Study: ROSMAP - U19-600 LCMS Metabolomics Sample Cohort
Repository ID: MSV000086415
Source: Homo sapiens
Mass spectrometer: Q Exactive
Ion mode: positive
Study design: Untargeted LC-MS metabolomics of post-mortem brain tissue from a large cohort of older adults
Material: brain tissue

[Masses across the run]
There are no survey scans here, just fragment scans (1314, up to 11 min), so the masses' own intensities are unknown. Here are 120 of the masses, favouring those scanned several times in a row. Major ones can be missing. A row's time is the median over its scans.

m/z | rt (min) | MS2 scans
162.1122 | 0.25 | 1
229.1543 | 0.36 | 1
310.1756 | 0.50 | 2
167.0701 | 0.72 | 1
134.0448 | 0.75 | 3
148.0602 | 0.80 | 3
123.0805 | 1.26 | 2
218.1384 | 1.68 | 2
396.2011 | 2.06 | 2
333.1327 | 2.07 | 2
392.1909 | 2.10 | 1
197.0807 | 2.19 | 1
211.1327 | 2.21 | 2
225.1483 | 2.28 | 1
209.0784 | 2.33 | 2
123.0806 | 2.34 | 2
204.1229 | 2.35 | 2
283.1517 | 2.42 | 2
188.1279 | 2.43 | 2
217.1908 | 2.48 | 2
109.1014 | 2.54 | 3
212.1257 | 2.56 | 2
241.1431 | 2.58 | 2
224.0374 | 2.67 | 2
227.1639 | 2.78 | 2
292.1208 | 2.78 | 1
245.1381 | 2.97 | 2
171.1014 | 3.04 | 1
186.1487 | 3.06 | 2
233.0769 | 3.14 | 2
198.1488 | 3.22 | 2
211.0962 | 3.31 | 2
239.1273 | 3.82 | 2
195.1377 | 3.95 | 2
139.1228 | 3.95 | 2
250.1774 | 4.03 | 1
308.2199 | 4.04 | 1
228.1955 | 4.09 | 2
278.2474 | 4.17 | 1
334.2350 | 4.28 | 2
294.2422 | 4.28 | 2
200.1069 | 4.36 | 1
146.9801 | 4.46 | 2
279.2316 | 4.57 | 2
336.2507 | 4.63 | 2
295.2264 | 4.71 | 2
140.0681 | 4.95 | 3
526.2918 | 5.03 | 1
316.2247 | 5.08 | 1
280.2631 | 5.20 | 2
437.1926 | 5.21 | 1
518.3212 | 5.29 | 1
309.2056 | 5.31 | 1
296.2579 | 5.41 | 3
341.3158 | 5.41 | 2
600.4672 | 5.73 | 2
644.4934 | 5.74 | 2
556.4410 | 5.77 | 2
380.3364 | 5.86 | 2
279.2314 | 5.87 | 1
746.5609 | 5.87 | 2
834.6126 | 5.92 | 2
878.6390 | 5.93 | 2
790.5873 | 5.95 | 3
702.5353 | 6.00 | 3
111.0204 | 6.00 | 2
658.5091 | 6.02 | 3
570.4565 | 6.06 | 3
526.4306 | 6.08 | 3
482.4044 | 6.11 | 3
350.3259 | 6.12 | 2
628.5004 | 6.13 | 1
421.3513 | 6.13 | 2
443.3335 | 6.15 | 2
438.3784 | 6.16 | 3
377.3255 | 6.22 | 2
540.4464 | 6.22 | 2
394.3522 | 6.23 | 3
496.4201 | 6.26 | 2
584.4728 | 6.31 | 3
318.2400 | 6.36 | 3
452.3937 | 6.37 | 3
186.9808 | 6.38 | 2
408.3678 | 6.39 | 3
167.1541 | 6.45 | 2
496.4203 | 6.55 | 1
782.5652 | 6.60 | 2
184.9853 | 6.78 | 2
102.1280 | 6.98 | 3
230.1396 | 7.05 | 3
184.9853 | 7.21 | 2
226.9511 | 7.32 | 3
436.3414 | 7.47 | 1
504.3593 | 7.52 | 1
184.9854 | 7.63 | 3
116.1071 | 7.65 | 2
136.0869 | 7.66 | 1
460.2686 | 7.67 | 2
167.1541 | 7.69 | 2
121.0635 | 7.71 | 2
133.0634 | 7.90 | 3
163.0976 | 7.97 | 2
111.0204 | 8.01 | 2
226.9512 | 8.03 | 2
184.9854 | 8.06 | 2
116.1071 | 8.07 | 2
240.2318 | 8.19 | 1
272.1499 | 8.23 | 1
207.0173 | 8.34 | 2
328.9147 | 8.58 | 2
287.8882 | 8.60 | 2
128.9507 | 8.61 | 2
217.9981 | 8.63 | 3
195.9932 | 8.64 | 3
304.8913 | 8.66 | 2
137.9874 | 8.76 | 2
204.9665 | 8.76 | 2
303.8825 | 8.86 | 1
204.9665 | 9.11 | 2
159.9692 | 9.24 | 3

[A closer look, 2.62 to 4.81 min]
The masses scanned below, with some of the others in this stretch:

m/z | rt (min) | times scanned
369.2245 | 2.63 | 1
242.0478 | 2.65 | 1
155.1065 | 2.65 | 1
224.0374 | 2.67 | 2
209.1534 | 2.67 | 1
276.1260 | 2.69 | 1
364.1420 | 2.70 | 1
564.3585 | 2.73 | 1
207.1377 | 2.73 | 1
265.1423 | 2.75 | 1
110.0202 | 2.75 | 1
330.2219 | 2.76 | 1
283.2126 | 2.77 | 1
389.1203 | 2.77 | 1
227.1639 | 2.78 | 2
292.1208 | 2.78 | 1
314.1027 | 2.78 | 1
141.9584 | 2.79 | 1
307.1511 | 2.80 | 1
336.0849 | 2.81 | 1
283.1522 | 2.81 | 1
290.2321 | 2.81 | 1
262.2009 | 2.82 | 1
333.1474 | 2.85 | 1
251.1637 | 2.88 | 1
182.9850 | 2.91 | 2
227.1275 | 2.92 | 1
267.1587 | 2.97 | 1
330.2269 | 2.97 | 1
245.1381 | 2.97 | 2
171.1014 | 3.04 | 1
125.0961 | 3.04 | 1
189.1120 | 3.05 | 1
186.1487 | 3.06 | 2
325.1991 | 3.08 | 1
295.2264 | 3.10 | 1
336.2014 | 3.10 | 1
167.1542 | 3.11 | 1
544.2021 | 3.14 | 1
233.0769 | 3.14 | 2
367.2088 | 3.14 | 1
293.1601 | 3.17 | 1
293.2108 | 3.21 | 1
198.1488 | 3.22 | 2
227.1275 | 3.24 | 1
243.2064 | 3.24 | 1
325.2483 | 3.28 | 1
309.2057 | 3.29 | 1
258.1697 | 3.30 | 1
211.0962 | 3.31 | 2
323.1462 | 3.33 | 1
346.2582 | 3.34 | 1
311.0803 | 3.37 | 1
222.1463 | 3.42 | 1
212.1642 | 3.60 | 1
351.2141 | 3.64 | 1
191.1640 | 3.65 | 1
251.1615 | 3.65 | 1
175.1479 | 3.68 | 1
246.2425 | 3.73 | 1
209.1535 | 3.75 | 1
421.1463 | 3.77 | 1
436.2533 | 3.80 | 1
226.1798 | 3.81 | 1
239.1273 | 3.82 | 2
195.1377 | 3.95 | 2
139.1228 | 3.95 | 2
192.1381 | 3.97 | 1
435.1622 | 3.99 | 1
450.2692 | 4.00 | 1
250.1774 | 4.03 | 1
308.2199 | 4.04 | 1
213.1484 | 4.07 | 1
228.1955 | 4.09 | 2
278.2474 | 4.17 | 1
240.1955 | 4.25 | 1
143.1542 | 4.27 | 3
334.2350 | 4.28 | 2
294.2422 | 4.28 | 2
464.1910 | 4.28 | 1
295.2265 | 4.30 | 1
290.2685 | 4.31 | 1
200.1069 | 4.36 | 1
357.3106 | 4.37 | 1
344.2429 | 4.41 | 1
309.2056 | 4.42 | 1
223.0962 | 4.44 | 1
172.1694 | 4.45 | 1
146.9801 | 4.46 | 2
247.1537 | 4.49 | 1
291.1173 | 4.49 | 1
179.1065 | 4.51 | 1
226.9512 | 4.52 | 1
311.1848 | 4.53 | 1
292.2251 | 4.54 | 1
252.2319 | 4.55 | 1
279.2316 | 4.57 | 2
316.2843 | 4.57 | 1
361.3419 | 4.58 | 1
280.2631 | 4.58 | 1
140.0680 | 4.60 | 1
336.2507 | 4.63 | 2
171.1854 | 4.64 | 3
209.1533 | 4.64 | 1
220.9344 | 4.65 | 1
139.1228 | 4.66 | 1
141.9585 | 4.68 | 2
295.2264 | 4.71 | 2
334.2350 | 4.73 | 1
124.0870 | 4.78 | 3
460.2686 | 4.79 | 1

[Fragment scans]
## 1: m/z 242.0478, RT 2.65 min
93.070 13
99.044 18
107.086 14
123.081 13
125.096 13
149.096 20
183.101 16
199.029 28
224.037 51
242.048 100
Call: The ion is C10H12NO4S+. This scan alone may not settle the call.

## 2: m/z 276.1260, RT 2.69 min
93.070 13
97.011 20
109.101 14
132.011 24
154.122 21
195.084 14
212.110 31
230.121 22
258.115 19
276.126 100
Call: Tentatively 2-(7-carboxyheptyl)-1,3-thiazolidine-4-carboxylic acid, O=C(O)CCCCCCCC1NC(C(=O)O)CS1 (C12H21NO4S, [M+H]+). Likely class: Carboxylic acids and derivatives.
Fragment ions:
- m/z 276.126 C12H22NO4S+ precursor
- m/z 258.115 C12H20NO3S+ (H2O lost)
- m/z 230.121 C11H20NO2S+ (CH2O2 lost)
- m/z 212.110 C11H18NOS+ (CH2O2 + H2O lost)
- m/z 195.084 C11H15OS+
- m/z 154.122 C9H16NO+ (C3H6O3S lost)
- m/z 132.011 C4H6NO2S+ (C8H16O2 lost)
- m/z 109.101 C8H13+ (C4H9NO4S lost)
- m/z 97.011 C5H5S+ (C7H17NO4 lost)
- m/z 93.070 C7H9+ (C5H13NO4S lost)
Candidates for C12H21NO4S [M+H]+, with the chance of each:
- 2-(7-carboxyheptyl)-1,3-thiazolidine-4-carboxylic acid, O=C(O)CCCCCCCC1NC(C(=O)O)CS1 0.68
- other 0.32

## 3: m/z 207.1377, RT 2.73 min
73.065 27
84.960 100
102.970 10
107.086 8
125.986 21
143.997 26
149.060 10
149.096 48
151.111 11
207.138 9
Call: The ion is C13H19O2+. Possibly formed in the source. Some main peaks are unassigned, so the spectrum may be mixed.

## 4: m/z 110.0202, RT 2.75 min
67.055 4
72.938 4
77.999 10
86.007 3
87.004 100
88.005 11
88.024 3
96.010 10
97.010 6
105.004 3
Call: Reads as inorganic or metal-containing ion. This scan alone may not settle the call.

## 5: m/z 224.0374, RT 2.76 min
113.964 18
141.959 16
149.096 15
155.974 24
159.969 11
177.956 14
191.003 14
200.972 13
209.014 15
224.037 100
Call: Ion formula probably C10H10NO3S+.

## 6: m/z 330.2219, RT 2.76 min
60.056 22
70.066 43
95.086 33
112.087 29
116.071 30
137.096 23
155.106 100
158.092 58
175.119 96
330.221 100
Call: Small ions: 158.092 C6H12N3O2+, 137.096 C9H13O+, 116.071 C5H10NO2+, 112.087 C5H10N3+, 95.086 C7H11+.

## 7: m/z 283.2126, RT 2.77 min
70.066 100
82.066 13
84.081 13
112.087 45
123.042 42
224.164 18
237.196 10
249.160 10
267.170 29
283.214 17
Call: Small ions: 112.087 C5H10N3+, 84.081 C5H10N+, 82.066 C5H8N+.

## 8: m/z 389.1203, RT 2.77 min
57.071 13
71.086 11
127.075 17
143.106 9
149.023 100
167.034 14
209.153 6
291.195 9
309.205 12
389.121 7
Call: Likely formula C18H22O8 ([M+Na]+, ion C18H22NaO8+). This scan alone may not settle the call.
Fragment ions:
- m/z 389.121 C18H22NaO8+ precursor
- m/z 167.034 C8H7O4+
- m/z 149.023 C8H5O3+
- m/z 143.106 C8H15O2+
- m/z 127.075 C7H11O2+
- m/z 71.086 C5H11+
- m/z 57.071 C4H9+

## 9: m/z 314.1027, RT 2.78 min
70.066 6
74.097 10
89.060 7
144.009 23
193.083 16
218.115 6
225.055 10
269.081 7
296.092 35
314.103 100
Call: Likely formula C12H21NO5S ([M+Na]+, ion C12H21NNaO5S+).
Fragment ions:
- m/z 314.103 C12H21NNaO5S+ precursor
- m/z 225.055 C9H14NaO3S+ (C3H7NO2 lost)
- m/z 218.115 C11H17NNaO2+ (CH4O3S lost)
- m/z 193.083 C9H14NaO3+ (C3H7NO2S lost)
- m/z 89.060 C4H9O2+
- m/z 74.097 C4H12N+
- m/z 70.066 C4H8N+

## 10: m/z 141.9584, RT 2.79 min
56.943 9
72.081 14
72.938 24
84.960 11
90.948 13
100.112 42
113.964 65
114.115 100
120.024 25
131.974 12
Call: Reads as iron adduct ion (FeC3H4NO2+).

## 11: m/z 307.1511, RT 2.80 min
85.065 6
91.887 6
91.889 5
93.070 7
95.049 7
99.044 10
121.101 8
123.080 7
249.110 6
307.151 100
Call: Ion formula probably C15H24NaO5+. This scan alone may not settle the call.
Fragment ions:
- m/z 307.151 C15H24NaO5+ precursor
- m/z 249.110 C12H18NaO4+ (C3H6O lost)
- m/z 123.080 C8H11O+ (C7H13NaO4 lost)
- m/z 121.101 C9H13+ (C6H11NaO5 lost)
- m/z 99.044 C5H7O2+
- m/z 95.049 C6H7O+
- m/z 93.070 C7H9+
- m/z 85.065 C5H9O+

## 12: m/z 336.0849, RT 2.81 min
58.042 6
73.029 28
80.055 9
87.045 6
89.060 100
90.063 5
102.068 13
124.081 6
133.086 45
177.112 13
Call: Elutes with scan 9, and the two masses fit one molecule, C12H21NO5S, as [M+Na]+ there and [M+2Na-H]+ here. Going by this scan only: Small ions: 133.086 C6H13O3+, 89.060 C4H9O2+, 87.045 C4H7O2+, 73.029 C3H5O2+.

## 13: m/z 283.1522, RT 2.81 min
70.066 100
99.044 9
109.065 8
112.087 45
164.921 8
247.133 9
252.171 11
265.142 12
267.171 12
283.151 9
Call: Neutral losses: H2O to 265.142. Small ions: 112.087 C5H10N3+, 99.044 C5H7O2+.

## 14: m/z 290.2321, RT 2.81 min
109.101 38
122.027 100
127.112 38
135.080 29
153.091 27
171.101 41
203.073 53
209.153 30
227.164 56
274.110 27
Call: Likely formula C15H28O4 ([M+NH4]+, ion C15H32NO4+).
Fragment ions:
- m/z 227.164 C13H23O3+
- m/z 209.153 C13H21O2+
- m/z 153.091 C9H13O2+
- m/z 135.080 C9H11O+
- m/z 127.112 C8H15O+ (C7H17NO3 lost)
- m/z 109.101 C8H13+

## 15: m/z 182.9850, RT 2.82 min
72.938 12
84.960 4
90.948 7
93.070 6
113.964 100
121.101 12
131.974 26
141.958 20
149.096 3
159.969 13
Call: Reads as inorganic or metal-containing ion.

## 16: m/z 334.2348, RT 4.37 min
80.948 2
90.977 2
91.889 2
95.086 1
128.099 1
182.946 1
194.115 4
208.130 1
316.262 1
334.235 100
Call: Ion formula probably C18H33NNaO3+. This scan alone may not settle the call.

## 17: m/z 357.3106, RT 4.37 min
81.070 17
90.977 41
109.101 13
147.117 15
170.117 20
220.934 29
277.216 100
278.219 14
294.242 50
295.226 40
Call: Ion formula probably C20H41N2O3+. This ion alone may not settle the call. Some main peaks are unassigned, so the spectrum may be mixed.

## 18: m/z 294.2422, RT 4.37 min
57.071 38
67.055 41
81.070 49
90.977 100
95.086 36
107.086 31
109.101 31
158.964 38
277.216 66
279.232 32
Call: Ion formula probably C18H32NO2+.
Fragment ions:
- m/z 277.216 C18H29O2+ (NH3 lost)
- m/z 109.101 C8H13+ (C10H19NO2 lost)
- m/z 107.086 C8H11+ (C10H21NO2 lost)
- m/z 95.086 C7H11+ (C11H21NO2 lost)
- m/z 81.070 C6H9+
- m/z 67.055 C5H7+
- m/z 57.071 C4H9+

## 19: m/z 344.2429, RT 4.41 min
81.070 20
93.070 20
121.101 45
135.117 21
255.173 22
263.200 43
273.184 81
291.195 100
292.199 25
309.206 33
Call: Likely formula C18H30O5 ([M+NH4]+, ion C18H34NO5+).
Fragment ions:
- m/z 309.206 C18H29O4+ (H2O + NH3 lost)
- m/z 273.184 C18H25O2+
- m/z 263.200 C17H27O2+
- m/z 135.117 C10H15+
- m/z 121.101 C9H13+
- m/z 93.070 C7H9+
- m/z 81.070 C6H9+

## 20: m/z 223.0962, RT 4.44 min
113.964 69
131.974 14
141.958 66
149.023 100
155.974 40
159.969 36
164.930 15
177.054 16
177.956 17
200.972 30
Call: Diethyl phthalate, CCOC(=O)c1ccccc1C(=O)OCC; C12H14O4, [M+H]+. No standard was run. Some main peaks are unassigned, so the spectrum may be mixed.

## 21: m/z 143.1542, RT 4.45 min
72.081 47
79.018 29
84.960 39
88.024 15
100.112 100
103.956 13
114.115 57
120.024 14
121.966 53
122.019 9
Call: Likely formula C8H18N2 ([M+H]+, ion C8H19N2+).
Fragment ions:
- m/z 100.112 C6H14N+ (C2H5N lost)
- m/z 72.081 C4H10N+ (C4H9N lost)

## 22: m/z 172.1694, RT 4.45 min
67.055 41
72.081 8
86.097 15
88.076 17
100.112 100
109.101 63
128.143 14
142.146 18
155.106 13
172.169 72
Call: Likely formula C10H21NO ([M+H]+, ion C10H22NO+).
Fragment ions:
- m/z 172.169 C10H22NO+ precursor
- m/z 128.143 C8H18N+ (C2H4O lost)
- m/z 109.101 C8H13+
- m/z 100.112 C6H14N+ (C4H8O lost)
- m/z 88.076 C4H10NO+ (C6H12 lost)
- m/z 86.097 C5H12N+ (C5H10O lost)
- m/z 72.081 C4H10N+ (C6H12O lost)
- m/z 67.055 C5H7+

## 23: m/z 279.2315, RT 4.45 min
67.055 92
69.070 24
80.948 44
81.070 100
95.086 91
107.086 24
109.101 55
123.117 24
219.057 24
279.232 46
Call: Tentatively the lipid FA 18:2;O (C18H32O3, [M+H-H2O]+).
Fragment ions:
- m/z 279.232 C18H31O2+ precursor
- m/z 123.117 C9H15+ (C9H16O2 lost)
- m/z 109.101 C8H13+ (C10H18O2 lost)
- m/z 107.086 C8H11+ (C10H20O2 lost)
- m/z 95.086 C7H11+ (C11H20O2 lost)
- m/z 81.070 C6H9+ (C12H22O2 lost)
- m/z 69.070 C5H9+
- m/z 67.055 C5H7+

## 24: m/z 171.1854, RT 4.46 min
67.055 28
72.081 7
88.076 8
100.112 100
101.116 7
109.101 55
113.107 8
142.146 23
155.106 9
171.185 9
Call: Likely formula C10H22N2 ([M+H]+, ion C10H23N2+).
Fragment ions:
- m/z 171.185 C10H23N2+ precursor
- m/z 113.107 C6H13N2+ (C4H10 lost)
- m/z 100.112 C6H14N+ (C4H9N lost)
- m/z 72.081 C4H10N+ (C6H13N lost)
- m/z 67.055 C5H7+

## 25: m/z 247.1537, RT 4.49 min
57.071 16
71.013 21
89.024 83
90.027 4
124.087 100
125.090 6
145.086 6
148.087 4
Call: The ion is C12H23O5+. Likely class: Hydroxy acids and derivatives.
Fragment ions:
- m/z 145.086 C7H13O3+ (C5H10O2 lost)
- m/z 89.024 C3H5O3+ (C9H18O2 lost)
- m/z 71.013 C3H3O2+ (C9H20O3 lost)
- m/z 57.071 C4H9+ (C8H14O5 lost)

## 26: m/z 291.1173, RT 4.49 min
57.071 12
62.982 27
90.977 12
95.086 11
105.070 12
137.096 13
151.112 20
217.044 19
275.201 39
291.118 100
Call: Small ions: 151.112 C10H15O+, 137.096 C9H13O+, 105.070 C8H9+, 95.086 C7H11+.

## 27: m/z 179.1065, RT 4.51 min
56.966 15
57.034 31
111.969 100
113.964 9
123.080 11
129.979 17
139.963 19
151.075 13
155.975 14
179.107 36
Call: The ion is C11H15O2+. This scan alone may not settle the call. Some main peaks are unassigned, so the spectrum may be mixed.

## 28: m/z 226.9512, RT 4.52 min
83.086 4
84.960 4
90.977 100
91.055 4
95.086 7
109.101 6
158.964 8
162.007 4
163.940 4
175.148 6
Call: Reads as salt cluster ion.

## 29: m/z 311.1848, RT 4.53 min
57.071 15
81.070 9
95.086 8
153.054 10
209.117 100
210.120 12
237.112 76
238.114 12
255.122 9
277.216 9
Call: Likely formula C17H26O5 ([M+H]+, ion C17H27O5+).
Fragment ions:
- m/z 255.122 C13H19O5+ (C4H8 lost)
- m/z 237.112 C13H17O4+ (C4H10O lost)
- m/z 209.117 C12H17O3+ (C5H10O2 lost)
- m/z 153.054 C8H9O3+ (C9H18O2 lost)
- m/z 95.086 C7H11+
- m/z 81.070 C6H9+
- m/z 57.071 C4H9+

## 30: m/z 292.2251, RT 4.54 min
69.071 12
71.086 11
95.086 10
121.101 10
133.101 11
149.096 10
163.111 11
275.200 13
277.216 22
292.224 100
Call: Neutral losses: NH3 to 275.200. Small ions: 149.096 C10H13O+, 95.086 C7H11+.

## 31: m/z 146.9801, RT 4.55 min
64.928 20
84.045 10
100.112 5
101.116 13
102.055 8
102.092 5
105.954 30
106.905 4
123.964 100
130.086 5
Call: Reads as inorganic or metal-containing ion.

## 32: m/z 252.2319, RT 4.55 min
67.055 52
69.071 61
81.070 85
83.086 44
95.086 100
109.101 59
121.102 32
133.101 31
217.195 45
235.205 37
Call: Tentatively the lipid FA 16:2 amide (C16H29NO, [M+H]+).
Fragment ions:
- m/z 235.205 C16H27O+ (NH3 lost)
- m/z 217.195 C16H25+ (H2O + NH3 lost)
- m/z 133.101 C10H13+
- m/z 121.102 C9H13+ (C7H17NO lost)
- m/z 109.101 C8H13+ (C8H17NO lost)
- m/z 95.086 C7H11+ (C9H19NO lost)
- m/z 83.086 C6H11+ (C10H19NO lost)
- m/z 81.070 C6H9+ (C10H21NO lost)
- m/z 69.071 C5H9+ (C11H21NO lost)
- m/z 67.055 C5H7+ (C11H23NO lost)

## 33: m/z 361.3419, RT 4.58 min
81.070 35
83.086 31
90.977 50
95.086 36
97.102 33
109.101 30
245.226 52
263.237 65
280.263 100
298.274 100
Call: Small ions: 109.101 C8H13+, 97.102 C7H13+, 95.086 C7H11+, 83.086 C6H11+, 81.070 C6H9+.

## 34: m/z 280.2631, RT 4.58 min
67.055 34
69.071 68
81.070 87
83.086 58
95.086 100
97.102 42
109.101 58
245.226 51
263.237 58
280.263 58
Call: Tentatively the lipid FA 18:2 amide (C18H33NO, [M+H]+).
Fragment ions:
- m/z 280.263 C18H34NO+ precursor
- m/z 263.237 C18H31O+ (NH3 lost)
- m/z 245.226 C18H29+ (H2O + NH3 lost)
- m/z 109.101 C8H13+ (C10H21NO lost)
- m/z 97.102 C7H13+ (C11H21NO lost)
- m/z 95.086 C7H11+ (C11H23NO lost)
- m/z 83.086 C6H11+ (C12H23NO lost)
- m/z 81.070 C6H9+ (C12H25NO lost)
- m/z 69.071 C5H9+
- m/z 67.055 C5H7+

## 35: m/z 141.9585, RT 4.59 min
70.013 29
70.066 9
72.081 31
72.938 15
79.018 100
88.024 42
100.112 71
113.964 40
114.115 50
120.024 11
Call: Reads as iron adduct ion (FeC3H4NO2+). This scan alone may not settle the call.

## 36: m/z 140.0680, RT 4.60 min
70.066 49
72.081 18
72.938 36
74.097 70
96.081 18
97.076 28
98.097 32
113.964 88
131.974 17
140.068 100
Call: Unassigned.

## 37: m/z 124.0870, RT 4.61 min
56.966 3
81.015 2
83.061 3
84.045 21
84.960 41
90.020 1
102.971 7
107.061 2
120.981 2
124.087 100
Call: Ion formula probably C6H10N3+. This scan alone may not settle the call.

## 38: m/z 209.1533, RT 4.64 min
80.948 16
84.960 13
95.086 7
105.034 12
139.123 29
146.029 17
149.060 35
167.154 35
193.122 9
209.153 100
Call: Ion formula probably C13H21O2+. This scan alone may not settle the call. Some main peaks are unassigned, so the spectrum may be mixed.

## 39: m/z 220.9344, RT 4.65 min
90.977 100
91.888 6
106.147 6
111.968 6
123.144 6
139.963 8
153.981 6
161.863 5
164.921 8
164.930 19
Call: Reads as inorganic or metal-containing ion.

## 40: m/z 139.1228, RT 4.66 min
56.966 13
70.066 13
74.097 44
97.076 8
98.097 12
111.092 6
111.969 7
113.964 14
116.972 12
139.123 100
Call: Ion formula probably C8H15N2+. This spectrum alone may not be enough to confirm it.
Fragment ions:
- m/z 139.123 C8H15N2+ precursor
- m/z 111.092 C6H11N2+ (C2H4 lost)
- m/z 98.097 C6H12N+ (C2H3N lost)
- m/z 97.076 C5H9N2+ (C3H6 lost)
- m/z 74.097 C4H12N+ (C4H3N lost)
- m/z 70.066 C4H8N+ (C4H7N lost)

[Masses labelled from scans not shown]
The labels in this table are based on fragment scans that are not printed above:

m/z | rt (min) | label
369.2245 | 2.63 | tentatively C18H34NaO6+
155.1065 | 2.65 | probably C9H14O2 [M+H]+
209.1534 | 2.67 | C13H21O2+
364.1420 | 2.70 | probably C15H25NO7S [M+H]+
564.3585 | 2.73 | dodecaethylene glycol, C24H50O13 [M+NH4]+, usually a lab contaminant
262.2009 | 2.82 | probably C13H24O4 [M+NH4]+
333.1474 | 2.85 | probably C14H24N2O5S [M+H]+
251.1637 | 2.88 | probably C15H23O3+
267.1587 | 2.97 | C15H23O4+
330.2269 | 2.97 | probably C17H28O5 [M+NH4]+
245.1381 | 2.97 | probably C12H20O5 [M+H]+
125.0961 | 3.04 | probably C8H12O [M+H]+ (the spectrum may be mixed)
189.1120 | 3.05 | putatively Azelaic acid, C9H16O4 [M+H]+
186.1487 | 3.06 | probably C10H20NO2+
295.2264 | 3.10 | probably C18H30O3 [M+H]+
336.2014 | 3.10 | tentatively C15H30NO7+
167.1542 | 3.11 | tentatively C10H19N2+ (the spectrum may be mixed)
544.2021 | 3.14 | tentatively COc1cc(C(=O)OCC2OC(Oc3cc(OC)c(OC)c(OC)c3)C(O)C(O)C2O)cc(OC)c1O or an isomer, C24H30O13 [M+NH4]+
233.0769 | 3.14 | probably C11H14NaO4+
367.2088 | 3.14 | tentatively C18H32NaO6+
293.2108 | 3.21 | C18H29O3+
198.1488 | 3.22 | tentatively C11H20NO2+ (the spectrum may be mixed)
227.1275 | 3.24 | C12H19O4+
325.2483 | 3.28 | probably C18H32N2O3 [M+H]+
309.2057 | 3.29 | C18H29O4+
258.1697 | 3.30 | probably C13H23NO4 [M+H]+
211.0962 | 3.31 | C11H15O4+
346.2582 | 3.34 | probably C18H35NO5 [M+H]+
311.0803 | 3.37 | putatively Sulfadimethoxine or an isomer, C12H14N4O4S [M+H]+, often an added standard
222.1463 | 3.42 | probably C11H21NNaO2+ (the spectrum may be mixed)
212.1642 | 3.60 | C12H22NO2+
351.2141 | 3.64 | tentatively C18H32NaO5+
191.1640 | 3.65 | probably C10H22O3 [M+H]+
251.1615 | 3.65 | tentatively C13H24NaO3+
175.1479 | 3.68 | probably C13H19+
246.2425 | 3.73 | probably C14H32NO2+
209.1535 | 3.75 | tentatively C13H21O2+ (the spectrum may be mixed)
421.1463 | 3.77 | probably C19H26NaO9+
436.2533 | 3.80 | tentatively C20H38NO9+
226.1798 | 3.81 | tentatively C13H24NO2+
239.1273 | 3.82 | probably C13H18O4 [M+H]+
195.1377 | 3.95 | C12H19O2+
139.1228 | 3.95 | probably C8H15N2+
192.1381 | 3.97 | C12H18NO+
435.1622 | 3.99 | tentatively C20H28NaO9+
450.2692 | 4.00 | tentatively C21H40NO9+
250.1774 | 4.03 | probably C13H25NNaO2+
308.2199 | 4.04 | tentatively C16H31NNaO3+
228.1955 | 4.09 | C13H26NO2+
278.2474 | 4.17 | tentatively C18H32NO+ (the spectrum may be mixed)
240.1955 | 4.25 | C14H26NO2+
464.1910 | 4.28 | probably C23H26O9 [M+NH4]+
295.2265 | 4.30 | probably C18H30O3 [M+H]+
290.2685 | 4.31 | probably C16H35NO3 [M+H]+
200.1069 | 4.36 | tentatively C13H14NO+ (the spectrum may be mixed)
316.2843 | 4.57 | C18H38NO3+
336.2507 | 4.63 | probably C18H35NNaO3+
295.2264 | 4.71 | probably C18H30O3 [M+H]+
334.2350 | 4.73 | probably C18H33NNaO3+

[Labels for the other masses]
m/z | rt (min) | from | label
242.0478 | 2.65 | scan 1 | probably C10H12NO4S+
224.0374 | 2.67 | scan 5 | tentatively C10H10NO3S+
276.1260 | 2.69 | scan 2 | tentatively 2-(7-carboxyheptyl)-1,3-thiazolidine-4-carboxylic acid, C12H21NO4S [M+H]+
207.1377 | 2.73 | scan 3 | probably C13H19O2+ (the spectrum may be mixed)
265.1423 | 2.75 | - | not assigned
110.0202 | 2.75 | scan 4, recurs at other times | probably an inorganic or metal-containing ion (perhaps background, or a peak's tail)
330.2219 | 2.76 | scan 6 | not assigned
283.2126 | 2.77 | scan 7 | not assigned
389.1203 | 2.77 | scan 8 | probably C18H22O8 [M+Na]+
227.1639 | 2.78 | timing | probably [M+H-H2O]+ of the molecule that gives 262.2009 (C13H24O4)
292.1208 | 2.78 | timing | probably [M+H]+ of the molecule that gives 314.1027 (C12H21NO5S)
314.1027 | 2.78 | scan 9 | probably C12H21NO5S [M+Na]+
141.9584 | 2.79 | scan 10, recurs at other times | probably an iron adduct ion (perhaps background, or a peak's tail)
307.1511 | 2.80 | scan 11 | tentatively C15H24NaO5+
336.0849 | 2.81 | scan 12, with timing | probably [M+2Na-H]+ of the molecule that gives 314.1027 (C12H21NO5S)
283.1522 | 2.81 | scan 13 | not assigned
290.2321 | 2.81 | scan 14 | probably C15H28O4 [M+NH4]+
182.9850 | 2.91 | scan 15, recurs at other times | probably an inorganic or metal-containing ion (perhaps background, or a peak's tail)
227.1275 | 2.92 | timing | probably [M+H-H2O]+ of the molecule that gives 245.1381 (C12H20O5)
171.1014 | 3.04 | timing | probably [M+H-H2O]+ of the molecule that gives 189.1120 (putatively Azelaic acid)
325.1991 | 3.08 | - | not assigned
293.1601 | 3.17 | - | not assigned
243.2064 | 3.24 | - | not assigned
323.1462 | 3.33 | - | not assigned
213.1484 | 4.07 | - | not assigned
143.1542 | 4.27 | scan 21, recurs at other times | probably C8H18N2 [M+H]+ (perhaps background, or a peak's tail)
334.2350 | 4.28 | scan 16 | tentatively C18H33NNaO3+
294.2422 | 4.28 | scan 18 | tentatively C18H32NO2+
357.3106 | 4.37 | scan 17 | tentatively C20H41N2O3+ (the spectrum may be mixed)
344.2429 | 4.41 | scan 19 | probably C18H30O5 [M+NH4]+
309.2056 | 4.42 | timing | probably [M+H-H2O]+ of the molecule that gives 344.2429 (C18H30O5)
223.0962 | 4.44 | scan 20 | likely Diethyl phthalate, C12H14O4 [M+H]+ (the spectrum may be mixed), usually a lab contaminant
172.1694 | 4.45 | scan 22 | probably C10H21NO [M+H]+
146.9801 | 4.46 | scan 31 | probably an inorganic or metal-containing ion
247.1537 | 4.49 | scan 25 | C12H23O5+
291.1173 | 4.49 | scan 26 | not assigned
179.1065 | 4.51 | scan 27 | probably C11H15O2+ (the spectrum may be mixed)
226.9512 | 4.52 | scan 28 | probably a salt cluster ion
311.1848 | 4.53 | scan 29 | probably C17H26O5 [M+H]+
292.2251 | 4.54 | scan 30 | not assigned
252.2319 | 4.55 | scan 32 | tentatively FA 16:2 amide, C16H29NO [M+H]+
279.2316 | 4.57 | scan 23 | tentatively FA 18:2;O, C18H32O3 [M+H-H2O]+
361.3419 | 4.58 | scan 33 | not assigned
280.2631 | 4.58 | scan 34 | tentatively FA 18:2 amide, C18H33NO [M+H]+
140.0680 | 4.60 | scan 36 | not assigned
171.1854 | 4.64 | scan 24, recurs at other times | probably C10H22N2 [M+H]+ (perhaps background, or a peak's tail)
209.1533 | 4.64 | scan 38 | tentatively C13H21O2+ (the spectrum may be mixed)
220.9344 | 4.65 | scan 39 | probably an inorganic or metal-containing ion
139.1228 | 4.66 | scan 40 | tentatively C8H15N2+
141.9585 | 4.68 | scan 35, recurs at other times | probably an iron adduct ion (perhaps background, or a peak's tail)
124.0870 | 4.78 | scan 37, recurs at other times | tentatively C6H10N3+ (perhaps background, or a peak's tail)
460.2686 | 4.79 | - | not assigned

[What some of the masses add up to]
- At 2.78 min, 3 masses probably come from one molecule, C12H21NO5S: 314.1027 [M+Na]+, 292.1208 [M+H]+ and 336.0849 [M+2Na-H]+.
- At 2.82 min, 2 masses probably come from one molecule, C13H24O4: 262.2009 [M+NH4]+ and 227.1639 [M+H-H2O]+.
- At 2.97 min, 2 masses probably come from one molecule, C12H20O5: 245.1381 [M+H]+ and 227.1275 [M+H-H2O]+.
- At 3.05 min, 2 masses probably come from one molecule, putatively Azelaic acid (C9H16O4): 189.1120 [M+H]+ and 171.1014 [M+H-H2O]+.
- At 4.41 min, 2 masses probably come from one molecule, C18H30O5: 344.2429 [M+NH4]+ and 309.2056 [M+H-H2O]+.